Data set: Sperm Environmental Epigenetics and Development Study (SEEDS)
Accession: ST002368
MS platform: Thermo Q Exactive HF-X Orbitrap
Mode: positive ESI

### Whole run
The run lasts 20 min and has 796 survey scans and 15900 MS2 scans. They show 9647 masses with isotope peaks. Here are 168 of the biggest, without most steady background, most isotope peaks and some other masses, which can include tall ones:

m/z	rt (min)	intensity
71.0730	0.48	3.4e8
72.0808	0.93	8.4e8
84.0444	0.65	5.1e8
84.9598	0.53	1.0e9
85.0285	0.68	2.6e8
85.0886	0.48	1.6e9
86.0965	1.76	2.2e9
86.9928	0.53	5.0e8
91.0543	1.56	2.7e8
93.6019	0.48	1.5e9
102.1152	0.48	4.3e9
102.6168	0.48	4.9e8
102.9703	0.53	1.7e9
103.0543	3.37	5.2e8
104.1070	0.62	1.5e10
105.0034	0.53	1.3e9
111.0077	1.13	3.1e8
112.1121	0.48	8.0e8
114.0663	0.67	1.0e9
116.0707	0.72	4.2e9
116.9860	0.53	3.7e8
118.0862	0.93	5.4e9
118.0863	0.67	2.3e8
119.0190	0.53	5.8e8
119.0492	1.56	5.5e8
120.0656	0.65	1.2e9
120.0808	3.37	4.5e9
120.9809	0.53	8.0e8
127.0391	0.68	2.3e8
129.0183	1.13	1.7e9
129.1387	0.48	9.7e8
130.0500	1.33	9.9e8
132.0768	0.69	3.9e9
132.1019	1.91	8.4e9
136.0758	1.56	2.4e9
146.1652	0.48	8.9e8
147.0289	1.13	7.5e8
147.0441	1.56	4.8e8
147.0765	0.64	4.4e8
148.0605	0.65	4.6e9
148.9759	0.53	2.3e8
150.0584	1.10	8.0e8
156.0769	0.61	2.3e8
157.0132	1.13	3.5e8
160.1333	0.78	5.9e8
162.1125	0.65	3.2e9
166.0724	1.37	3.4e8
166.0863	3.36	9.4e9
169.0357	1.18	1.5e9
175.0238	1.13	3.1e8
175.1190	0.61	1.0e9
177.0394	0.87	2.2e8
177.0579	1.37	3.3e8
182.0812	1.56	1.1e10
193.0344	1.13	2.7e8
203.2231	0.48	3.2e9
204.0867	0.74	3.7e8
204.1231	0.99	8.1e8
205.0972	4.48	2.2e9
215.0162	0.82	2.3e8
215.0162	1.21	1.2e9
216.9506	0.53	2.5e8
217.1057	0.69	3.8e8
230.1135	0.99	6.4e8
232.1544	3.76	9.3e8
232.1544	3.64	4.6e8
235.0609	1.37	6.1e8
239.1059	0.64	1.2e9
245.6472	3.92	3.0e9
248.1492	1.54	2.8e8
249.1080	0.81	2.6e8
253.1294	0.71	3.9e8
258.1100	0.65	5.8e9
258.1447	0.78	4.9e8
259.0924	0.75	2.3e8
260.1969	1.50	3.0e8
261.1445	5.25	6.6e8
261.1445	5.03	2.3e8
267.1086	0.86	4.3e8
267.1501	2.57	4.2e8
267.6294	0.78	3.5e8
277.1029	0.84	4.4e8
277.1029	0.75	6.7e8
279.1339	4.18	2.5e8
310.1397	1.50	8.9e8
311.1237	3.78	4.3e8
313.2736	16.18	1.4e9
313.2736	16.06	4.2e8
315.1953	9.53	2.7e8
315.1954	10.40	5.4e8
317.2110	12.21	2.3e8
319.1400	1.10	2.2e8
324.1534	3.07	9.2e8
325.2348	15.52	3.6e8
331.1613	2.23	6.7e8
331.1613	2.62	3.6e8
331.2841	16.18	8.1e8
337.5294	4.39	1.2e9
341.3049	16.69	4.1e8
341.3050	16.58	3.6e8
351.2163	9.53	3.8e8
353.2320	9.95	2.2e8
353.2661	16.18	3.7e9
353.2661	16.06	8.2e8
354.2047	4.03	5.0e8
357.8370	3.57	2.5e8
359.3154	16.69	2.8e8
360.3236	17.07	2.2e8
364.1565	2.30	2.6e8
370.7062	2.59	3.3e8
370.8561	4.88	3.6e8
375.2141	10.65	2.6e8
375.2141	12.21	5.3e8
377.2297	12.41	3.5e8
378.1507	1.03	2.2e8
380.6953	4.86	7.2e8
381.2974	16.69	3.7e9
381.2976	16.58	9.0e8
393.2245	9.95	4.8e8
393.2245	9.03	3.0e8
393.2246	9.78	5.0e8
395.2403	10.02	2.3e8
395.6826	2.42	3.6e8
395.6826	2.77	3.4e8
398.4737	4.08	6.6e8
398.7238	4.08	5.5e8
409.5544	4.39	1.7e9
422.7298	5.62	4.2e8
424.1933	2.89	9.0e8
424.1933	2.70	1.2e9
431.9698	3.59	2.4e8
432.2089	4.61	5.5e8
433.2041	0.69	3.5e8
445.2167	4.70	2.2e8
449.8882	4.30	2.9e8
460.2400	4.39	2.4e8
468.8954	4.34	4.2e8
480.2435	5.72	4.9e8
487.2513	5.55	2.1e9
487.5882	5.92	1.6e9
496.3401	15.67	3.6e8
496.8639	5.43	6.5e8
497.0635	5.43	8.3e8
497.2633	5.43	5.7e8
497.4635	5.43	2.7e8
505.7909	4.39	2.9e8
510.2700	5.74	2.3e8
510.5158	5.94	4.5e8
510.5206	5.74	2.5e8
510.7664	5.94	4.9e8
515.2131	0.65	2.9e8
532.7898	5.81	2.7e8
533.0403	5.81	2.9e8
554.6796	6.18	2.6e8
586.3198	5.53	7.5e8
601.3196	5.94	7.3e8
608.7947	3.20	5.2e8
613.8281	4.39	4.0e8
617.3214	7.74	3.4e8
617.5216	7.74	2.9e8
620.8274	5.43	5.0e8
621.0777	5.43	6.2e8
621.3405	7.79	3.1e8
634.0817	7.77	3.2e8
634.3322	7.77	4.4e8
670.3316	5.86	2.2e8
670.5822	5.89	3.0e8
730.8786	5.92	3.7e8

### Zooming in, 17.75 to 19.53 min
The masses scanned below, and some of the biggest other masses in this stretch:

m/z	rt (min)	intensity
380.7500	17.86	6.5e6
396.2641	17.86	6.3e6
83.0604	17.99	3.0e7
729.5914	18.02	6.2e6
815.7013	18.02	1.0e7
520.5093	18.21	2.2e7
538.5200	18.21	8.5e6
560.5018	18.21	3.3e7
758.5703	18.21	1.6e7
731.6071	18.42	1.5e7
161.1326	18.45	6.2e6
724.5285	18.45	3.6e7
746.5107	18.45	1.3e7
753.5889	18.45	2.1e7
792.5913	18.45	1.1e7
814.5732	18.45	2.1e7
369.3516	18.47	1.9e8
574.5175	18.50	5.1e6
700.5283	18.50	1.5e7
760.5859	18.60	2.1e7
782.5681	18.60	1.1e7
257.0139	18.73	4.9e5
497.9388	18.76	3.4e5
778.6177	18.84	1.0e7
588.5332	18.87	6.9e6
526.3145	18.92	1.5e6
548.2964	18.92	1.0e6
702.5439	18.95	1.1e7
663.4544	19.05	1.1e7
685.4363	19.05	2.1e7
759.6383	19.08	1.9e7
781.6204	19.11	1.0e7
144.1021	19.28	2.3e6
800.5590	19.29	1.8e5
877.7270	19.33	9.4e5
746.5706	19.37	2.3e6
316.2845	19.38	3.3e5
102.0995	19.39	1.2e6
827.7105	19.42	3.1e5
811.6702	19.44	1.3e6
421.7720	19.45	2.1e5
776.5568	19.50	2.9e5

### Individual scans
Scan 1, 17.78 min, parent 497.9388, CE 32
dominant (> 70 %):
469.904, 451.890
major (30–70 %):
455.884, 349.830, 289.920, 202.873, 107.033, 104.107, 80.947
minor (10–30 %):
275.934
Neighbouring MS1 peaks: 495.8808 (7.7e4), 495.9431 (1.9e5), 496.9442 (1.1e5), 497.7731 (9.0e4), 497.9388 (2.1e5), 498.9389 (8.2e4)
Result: Likely inorganic or metal-containing ion. (p = 0.65)

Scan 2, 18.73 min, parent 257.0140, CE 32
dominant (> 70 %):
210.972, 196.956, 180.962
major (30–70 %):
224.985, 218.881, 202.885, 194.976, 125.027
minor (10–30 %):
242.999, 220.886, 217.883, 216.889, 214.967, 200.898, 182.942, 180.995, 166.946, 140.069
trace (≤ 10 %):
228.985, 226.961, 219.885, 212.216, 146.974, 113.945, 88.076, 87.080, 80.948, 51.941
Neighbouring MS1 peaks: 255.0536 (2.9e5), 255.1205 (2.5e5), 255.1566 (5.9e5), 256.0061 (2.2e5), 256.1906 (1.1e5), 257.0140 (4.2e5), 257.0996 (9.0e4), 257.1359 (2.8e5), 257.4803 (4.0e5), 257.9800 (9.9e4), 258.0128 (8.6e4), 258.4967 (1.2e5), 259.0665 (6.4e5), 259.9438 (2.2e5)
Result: Likely inorganic or metal-containing ion. (p = 0.80) The spectrum may be mixed.

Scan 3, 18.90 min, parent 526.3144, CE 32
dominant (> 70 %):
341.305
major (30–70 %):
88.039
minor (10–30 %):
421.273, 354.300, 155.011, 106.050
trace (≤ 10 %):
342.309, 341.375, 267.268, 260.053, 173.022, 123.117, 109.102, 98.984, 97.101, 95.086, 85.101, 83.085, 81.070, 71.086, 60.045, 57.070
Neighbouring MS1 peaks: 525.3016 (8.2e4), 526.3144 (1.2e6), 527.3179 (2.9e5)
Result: Tentative: LPS 18:0 (C24H48NO9P, [M+H]+). The spectrum gives chain length, not branching or attachment site. Compound class: lysophosphatidylserine.
Assigned peaks:
- m/z 95.086 C7H11+
- m/z 97.101 C7H13+
- m/z 98.984 H4O4P+
- m/z 106.050 C3H8NO3+
- m/z 109.102 C8H13+
- m/z 155.011 C3H8O5P+
- m/z 260.053 C6H15NO8P+
- m/z 267.268 C18H35O+
- m/z 341.305 C21H41O3+
- m/z 354.300 C21H40NO3+
- m/z 421.273 C21H42O6P+

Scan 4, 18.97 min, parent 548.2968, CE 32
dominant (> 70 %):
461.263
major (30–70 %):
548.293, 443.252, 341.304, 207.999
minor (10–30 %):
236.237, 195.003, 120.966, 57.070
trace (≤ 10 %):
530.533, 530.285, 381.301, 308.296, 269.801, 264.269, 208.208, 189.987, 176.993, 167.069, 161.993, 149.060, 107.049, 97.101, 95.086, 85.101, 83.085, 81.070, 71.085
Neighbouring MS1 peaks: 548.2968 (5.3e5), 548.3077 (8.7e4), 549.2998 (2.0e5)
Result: Elutes with scan 3, and together they fit one molecule, C24H48NO9P, as [M+H]+ there and [M+Na]+ here. The ion is then C24H48NNaO9P+.
Assigned peaks:
- m/z 95.086 C7H11+
- m/z 97.101 C7H13+
- m/z 167.069 C9H11O3+
- m/z 176.993 C3H7NaO5P+
- m/z 189.987 C3H6NNaO5P+
- m/z 195.003 C3H9NaO6P+
- m/z 207.999 C3H8NNaO6P+
- m/z 341.304 C21H41O3+
- m/z 381.301 C23H41O4+
- m/z 461.263 C21H43NaO7P+
- m/z 548.293 precursor

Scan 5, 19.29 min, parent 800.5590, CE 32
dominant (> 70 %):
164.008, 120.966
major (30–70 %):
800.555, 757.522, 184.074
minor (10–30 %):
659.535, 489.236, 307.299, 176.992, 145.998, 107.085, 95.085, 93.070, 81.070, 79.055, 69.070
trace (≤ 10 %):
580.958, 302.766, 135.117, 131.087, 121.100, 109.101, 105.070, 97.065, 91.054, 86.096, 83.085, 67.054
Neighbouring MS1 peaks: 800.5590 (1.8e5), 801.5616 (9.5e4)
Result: Ion formula probably C45H80NNaO7P+. (p = 0.74). Class: Glycerophospholipids.
Assigned peaks:
- m/z 67.054 C5H7+
- m/z 69.070 C5H9+
- m/z 79.055 C6H7+
- m/z 81.070 C6H9+
- m/z 83.085 C6H11+
- m/z 86.096 C5H12N+
- m/z 91.054 C7H7+
- m/z 93.070 C7H9+
- m/z 95.085 C7H11+
- m/z 97.065 C6H9O+
- m/z 105.070 C8H9+
- m/z 107.085 C8H11+
- m/z 109.101 C8H13+
- m/z 121.100 C9H13+
- m/z 135.117 C10H15+
- m/z 145.998 C2H6NNaO3P+
- m/z 164.008 C2H8NNaO4P+
- m/z 176.992 C3H7NaO5P+
- m/z 307.299 C19H40NaO+
- m/z 489.236 C25H39NaO6P+
- m/z 800.555 precursor

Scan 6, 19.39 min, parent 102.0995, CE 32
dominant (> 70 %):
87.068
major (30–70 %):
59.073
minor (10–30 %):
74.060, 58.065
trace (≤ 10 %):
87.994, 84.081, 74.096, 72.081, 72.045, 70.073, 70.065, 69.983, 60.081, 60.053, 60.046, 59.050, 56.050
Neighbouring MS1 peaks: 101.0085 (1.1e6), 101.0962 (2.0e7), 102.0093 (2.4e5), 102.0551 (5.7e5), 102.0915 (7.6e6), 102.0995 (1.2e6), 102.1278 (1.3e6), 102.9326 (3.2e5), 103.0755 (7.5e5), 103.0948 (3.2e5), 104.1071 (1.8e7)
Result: Not annotated. The spectrum may be mixed.

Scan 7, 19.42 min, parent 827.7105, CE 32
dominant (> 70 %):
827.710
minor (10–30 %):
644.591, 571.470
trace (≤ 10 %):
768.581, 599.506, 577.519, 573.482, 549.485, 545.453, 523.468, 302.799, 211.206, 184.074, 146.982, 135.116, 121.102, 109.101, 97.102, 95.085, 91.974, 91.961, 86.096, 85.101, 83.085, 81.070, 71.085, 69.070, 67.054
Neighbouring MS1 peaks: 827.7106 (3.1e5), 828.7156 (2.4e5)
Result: Low-mass fragments fit 121.102 C9H13+, 109.101 C8H13+, 97.102 C7H13+, 95.085 C7H11+, 86.096 C5H12N+, 85.101 C6H13+, 83.085 C6H11+, 81.070 C6H9+, 71.085 C5H11+, 69.070 C5H9+, 67.054 C5H7+.

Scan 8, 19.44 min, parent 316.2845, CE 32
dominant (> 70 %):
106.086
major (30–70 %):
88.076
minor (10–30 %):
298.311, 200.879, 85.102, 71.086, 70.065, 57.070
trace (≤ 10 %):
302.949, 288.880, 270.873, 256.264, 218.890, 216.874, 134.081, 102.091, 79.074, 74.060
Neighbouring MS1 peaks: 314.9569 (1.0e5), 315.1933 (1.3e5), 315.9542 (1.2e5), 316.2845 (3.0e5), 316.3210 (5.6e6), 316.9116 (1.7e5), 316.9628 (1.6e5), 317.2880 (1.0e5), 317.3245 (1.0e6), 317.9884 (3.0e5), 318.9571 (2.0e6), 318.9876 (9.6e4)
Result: The ion is C18H38NO3+. (p = 1.00).
Candidates for C18H37NO3 [M+H]+, with the chance of each:
- 25% N,N-bis(2-hydroxyethyl)tetradecanamide, CCCCCCCCCCCCCC(=O)N(CCO)CCO
- 75% other
Assigned peaks:
- m/z 57.070 C4H9+
- m/z 70.065 C4H8N+
- m/z 71.086 C5H11+
- m/z 74.060 C3H8NO+
- m/z 85.102 C6H13+
- m/z 88.076 C4H10NO+
- m/z 102.091 C5H12NO+
- m/z 106.086 C4H12NO2+
- m/z 134.081 C5H12NO3+
- m/z 256.264 C16H34NO+

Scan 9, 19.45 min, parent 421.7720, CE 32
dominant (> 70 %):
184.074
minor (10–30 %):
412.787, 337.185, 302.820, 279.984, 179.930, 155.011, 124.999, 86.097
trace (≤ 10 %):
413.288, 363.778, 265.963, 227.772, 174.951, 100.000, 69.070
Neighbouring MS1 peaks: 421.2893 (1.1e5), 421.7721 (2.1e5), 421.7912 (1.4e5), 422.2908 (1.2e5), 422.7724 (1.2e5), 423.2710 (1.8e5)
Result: Low-mass fragments fit 86.097 C5H12N+, 69.070 C5H9+. The spectrum may be mixed.

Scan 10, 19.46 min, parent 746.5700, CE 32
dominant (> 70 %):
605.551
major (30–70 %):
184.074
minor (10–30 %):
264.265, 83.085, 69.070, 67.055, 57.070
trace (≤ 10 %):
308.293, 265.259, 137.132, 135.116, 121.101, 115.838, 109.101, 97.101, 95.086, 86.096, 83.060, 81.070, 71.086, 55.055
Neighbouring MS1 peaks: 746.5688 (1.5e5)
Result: The ion is C41H81NO8P+. (p = 1.00). Class: Glycerophospholipids.
Assigned peaks:
- m/z 55.055 C4H7+
- m/z 57.070 C4H9+
- m/z 67.055 C5H7+
- m/z 69.070 C5H9+
- m/z 71.086 C5H11+
- m/z 81.070 C6H9+
- m/z 83.085 C6H11+
- m/z 86.096 C5H12N+
- m/z 95.086 C7H11+
- m/z 97.101 C7H13+
- m/z 109.101 C8H13+
- m/z 121.101 C9H13+
- m/z 135.116 C10H15+
- m/z 137.132 C10H17+
- m/z 184.074 C5H15NO4P+
- m/z 605.551 C39H73O4+

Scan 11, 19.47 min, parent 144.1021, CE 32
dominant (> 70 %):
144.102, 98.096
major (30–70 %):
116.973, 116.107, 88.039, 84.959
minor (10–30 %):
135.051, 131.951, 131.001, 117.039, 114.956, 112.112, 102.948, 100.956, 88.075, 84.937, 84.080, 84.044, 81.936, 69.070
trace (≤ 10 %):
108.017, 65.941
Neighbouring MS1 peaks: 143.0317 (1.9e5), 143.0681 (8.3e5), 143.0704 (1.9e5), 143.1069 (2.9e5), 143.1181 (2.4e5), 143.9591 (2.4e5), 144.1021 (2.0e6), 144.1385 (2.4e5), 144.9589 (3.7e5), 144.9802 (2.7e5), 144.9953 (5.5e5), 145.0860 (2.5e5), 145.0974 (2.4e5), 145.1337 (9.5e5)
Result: The ion is C7H14NO2+. (p = 0.98). Class: Carboxylic acids and derivatives.
Assigned peaks:
- m/z 69.070 C5H9+
- m/z 84.044 C4H6NO+
- m/z 84.080 C5H10N+
- m/z 88.039 C3H6NO2+
- m/z 88.075 C4H10NO+
- m/z 98.096 C6H12N+
- m/z 116.107 C6H14NO+
- m/z 144.102 precursor

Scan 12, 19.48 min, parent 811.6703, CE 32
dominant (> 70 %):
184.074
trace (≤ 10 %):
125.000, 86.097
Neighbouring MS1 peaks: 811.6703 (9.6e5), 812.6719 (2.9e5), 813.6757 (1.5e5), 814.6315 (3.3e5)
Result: Fragments are those of a sphingomyelin. Mass fits SM 42:3;O2, C47H91N2O6P, as [M+H]+.
Assigned peaks:
- m/z 86.097 C5H12N+
- m/z 125.000 C2H6O4P+
- m/z 184.074 C5H15NO4P+

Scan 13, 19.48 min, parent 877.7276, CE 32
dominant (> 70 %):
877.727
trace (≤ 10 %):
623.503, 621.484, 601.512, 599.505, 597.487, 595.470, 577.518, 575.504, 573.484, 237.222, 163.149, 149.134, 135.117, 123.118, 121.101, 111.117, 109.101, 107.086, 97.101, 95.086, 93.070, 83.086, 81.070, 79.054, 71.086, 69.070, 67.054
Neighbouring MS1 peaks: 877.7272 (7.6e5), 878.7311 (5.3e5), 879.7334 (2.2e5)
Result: Likely formula C55H98O6 ([M+Na]+, ion C55H98NaO6+). (p = 0.95). Class: Glycerolipids.
Assigned peaks:
- m/z 67.054 C5H7+
- m/z 69.070 C5H9+
- m/z 71.086 C5H11+
- m/z 79.054 C6H7+
- m/z 81.070 C6H9+
- m/z 83.086 C6H11+
- m/z 93.070 C7H9+
- m/z 95.086 C7H11+
- m/z 97.101 C7H13+
- m/z 107.086 C8H11+
- m/z 109.101 C8H13+
- m/z 111.117 C8H15+
- m/z 121.101 C9H13+
- m/z 123.118 C9H15+
- m/z 135.117 C10H15+
- m/z 163.149 C12H19+
- m/z 237.222 C16H29O+
- m/z 573.484 C35H66NaO4+
- m/z 575.504 C37H67O4+
- m/z 599.505 C39H67O4+
- m/z 621.484 C39H66NaO4+
- m/z 877.727 precursor

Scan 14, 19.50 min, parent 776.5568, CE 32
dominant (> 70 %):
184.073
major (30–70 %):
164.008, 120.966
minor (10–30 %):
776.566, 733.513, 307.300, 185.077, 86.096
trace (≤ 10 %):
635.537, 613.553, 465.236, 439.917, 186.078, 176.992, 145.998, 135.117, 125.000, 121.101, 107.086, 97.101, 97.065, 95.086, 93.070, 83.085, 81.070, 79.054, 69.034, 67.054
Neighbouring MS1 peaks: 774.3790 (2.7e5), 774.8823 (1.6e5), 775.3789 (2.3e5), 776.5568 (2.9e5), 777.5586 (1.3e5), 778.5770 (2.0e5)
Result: Ion formula probably C43H80NNaO7P+. (p = 0.54).
Assigned peaks:
- m/z 67.054 C5H7+
- m/z 79.054 C6H7+
- m/z 81.070 C6H9+
- m/z 86.096 C5H12N+
- m/z 93.070 C7H9+
- m/z 95.086 C7H11+
- m/z 97.065 C6H9O+
- m/z 97.101 C7H13+
- m/z 107.086 C8H11+
- m/z 121.101 C9H13+
- m/z 135.117 C10H15+
- m/z 145.998 C2H6NNaO3P+
- m/z 164.008 C2H8NNaO4P+
- m/z 307.300 C21H39O+
- m/z 635.537 C41H72NaO3+
- m/z 733.513 C41H75NaO7P+
- m/z 776.566 precursor

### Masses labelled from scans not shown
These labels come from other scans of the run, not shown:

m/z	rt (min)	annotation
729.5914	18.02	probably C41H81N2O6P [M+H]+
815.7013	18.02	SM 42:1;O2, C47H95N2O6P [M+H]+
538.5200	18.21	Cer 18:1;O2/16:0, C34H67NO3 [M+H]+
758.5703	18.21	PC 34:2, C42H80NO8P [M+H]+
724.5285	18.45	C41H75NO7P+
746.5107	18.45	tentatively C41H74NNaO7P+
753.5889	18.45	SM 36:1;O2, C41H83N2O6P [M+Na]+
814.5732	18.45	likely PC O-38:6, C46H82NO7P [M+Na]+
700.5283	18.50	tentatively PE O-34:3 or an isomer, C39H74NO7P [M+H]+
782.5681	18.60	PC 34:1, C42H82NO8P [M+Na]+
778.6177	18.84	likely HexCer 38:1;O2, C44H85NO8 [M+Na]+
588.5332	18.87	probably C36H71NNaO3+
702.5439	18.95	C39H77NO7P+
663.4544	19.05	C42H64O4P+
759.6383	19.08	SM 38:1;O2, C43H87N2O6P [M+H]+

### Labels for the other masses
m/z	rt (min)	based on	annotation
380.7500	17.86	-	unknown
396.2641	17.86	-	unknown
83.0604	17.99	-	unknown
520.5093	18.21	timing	probably [M+H-H2O]+ of the molecule that gives 538.5200 (Cer 18:1;O2/16:0)
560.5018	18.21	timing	probably [M+Na]+ of the molecule that gives 538.5200 (Cer 18:1;O2/16:0)
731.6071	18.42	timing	probably [M+H]+ of the molecule that gives 753.5889 (SM 36:1;O2)
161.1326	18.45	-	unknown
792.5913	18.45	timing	probably [M+H]+ of the molecule that gives 814.5732 (likely PC O-38:6)
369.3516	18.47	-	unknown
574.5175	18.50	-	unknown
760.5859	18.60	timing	probably [M+H]+ of the molecule that gives 782.5681 (PC 34:1)
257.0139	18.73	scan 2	probably an inorganic or metal-containing ion
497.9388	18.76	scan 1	probably an inorganic or metal-containing ion
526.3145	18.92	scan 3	tentatively LPS 18:0 or an isomer, C24H48NO9P [M+H]+
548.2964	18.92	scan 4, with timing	probably [M+Na]+ of the molecule that gives 526.3145 (tentatively LPS 18:0 or an isomer)
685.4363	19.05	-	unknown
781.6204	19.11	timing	probably [M+Na]+ of the molecule that gives 759.6383 (SM 38:1;O2)
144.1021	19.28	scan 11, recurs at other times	C7H14NO2+ (perhaps background, or a peak's tail)
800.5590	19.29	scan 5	tentatively C45H80NNaO7P+
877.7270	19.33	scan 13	probably C55H98O6 [M+Na]+
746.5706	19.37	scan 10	C41H81NO8P+
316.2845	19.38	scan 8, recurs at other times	C18H38NO3+ (perhaps background, or a peak's tail)
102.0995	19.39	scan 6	unknown
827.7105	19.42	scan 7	unknown
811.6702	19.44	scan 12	SM 42:3;O2, C47H91N2O6P [M+H]+
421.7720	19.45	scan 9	unknown
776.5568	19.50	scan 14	tentatively C43H80NNaO7P+

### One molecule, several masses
- At 18.21 min, 3 masses probably come from one molecule, Cer 18:1;O2/16:0 (C34H67NO3): 538.5200 [M+H]+, 560.5018 [M+Na]+ and 520.5093 [M+H-H2O]+.
- At 18.45 min, 2 masses probably come from one molecule, SM 36:1;O2 (C41H83N2O6P): 753.5889 [M+Na]+ and 731.6071 [M+H]+.
- At 18.45 min, 2 masses probably come from one molecule, likely PC O-38:6 (C46H82NO7P): 814.5732 [M+Na]+ and 792.5913 [M+H]+.
- At 18.60 min, 2 masses probably come from one molecule, PC 34:1 (C42H82NO8P): 782.5681 [M+Na]+ and 760.5859 [M+H]+.
- At 18.92 min, 2 masses probably come from one molecule, tentatively LPS 18:0 or an isomer (C24H48NO9P): 526.3145 [M+H]+ and 548.2964 [M+Na]+.
- At 19.08 min, 2 masses probably come from one molecule, SM 38:1;O2 (C43H87N2O6P): 759.6383 [M+H]+ and 781.6204 [M+Na]+.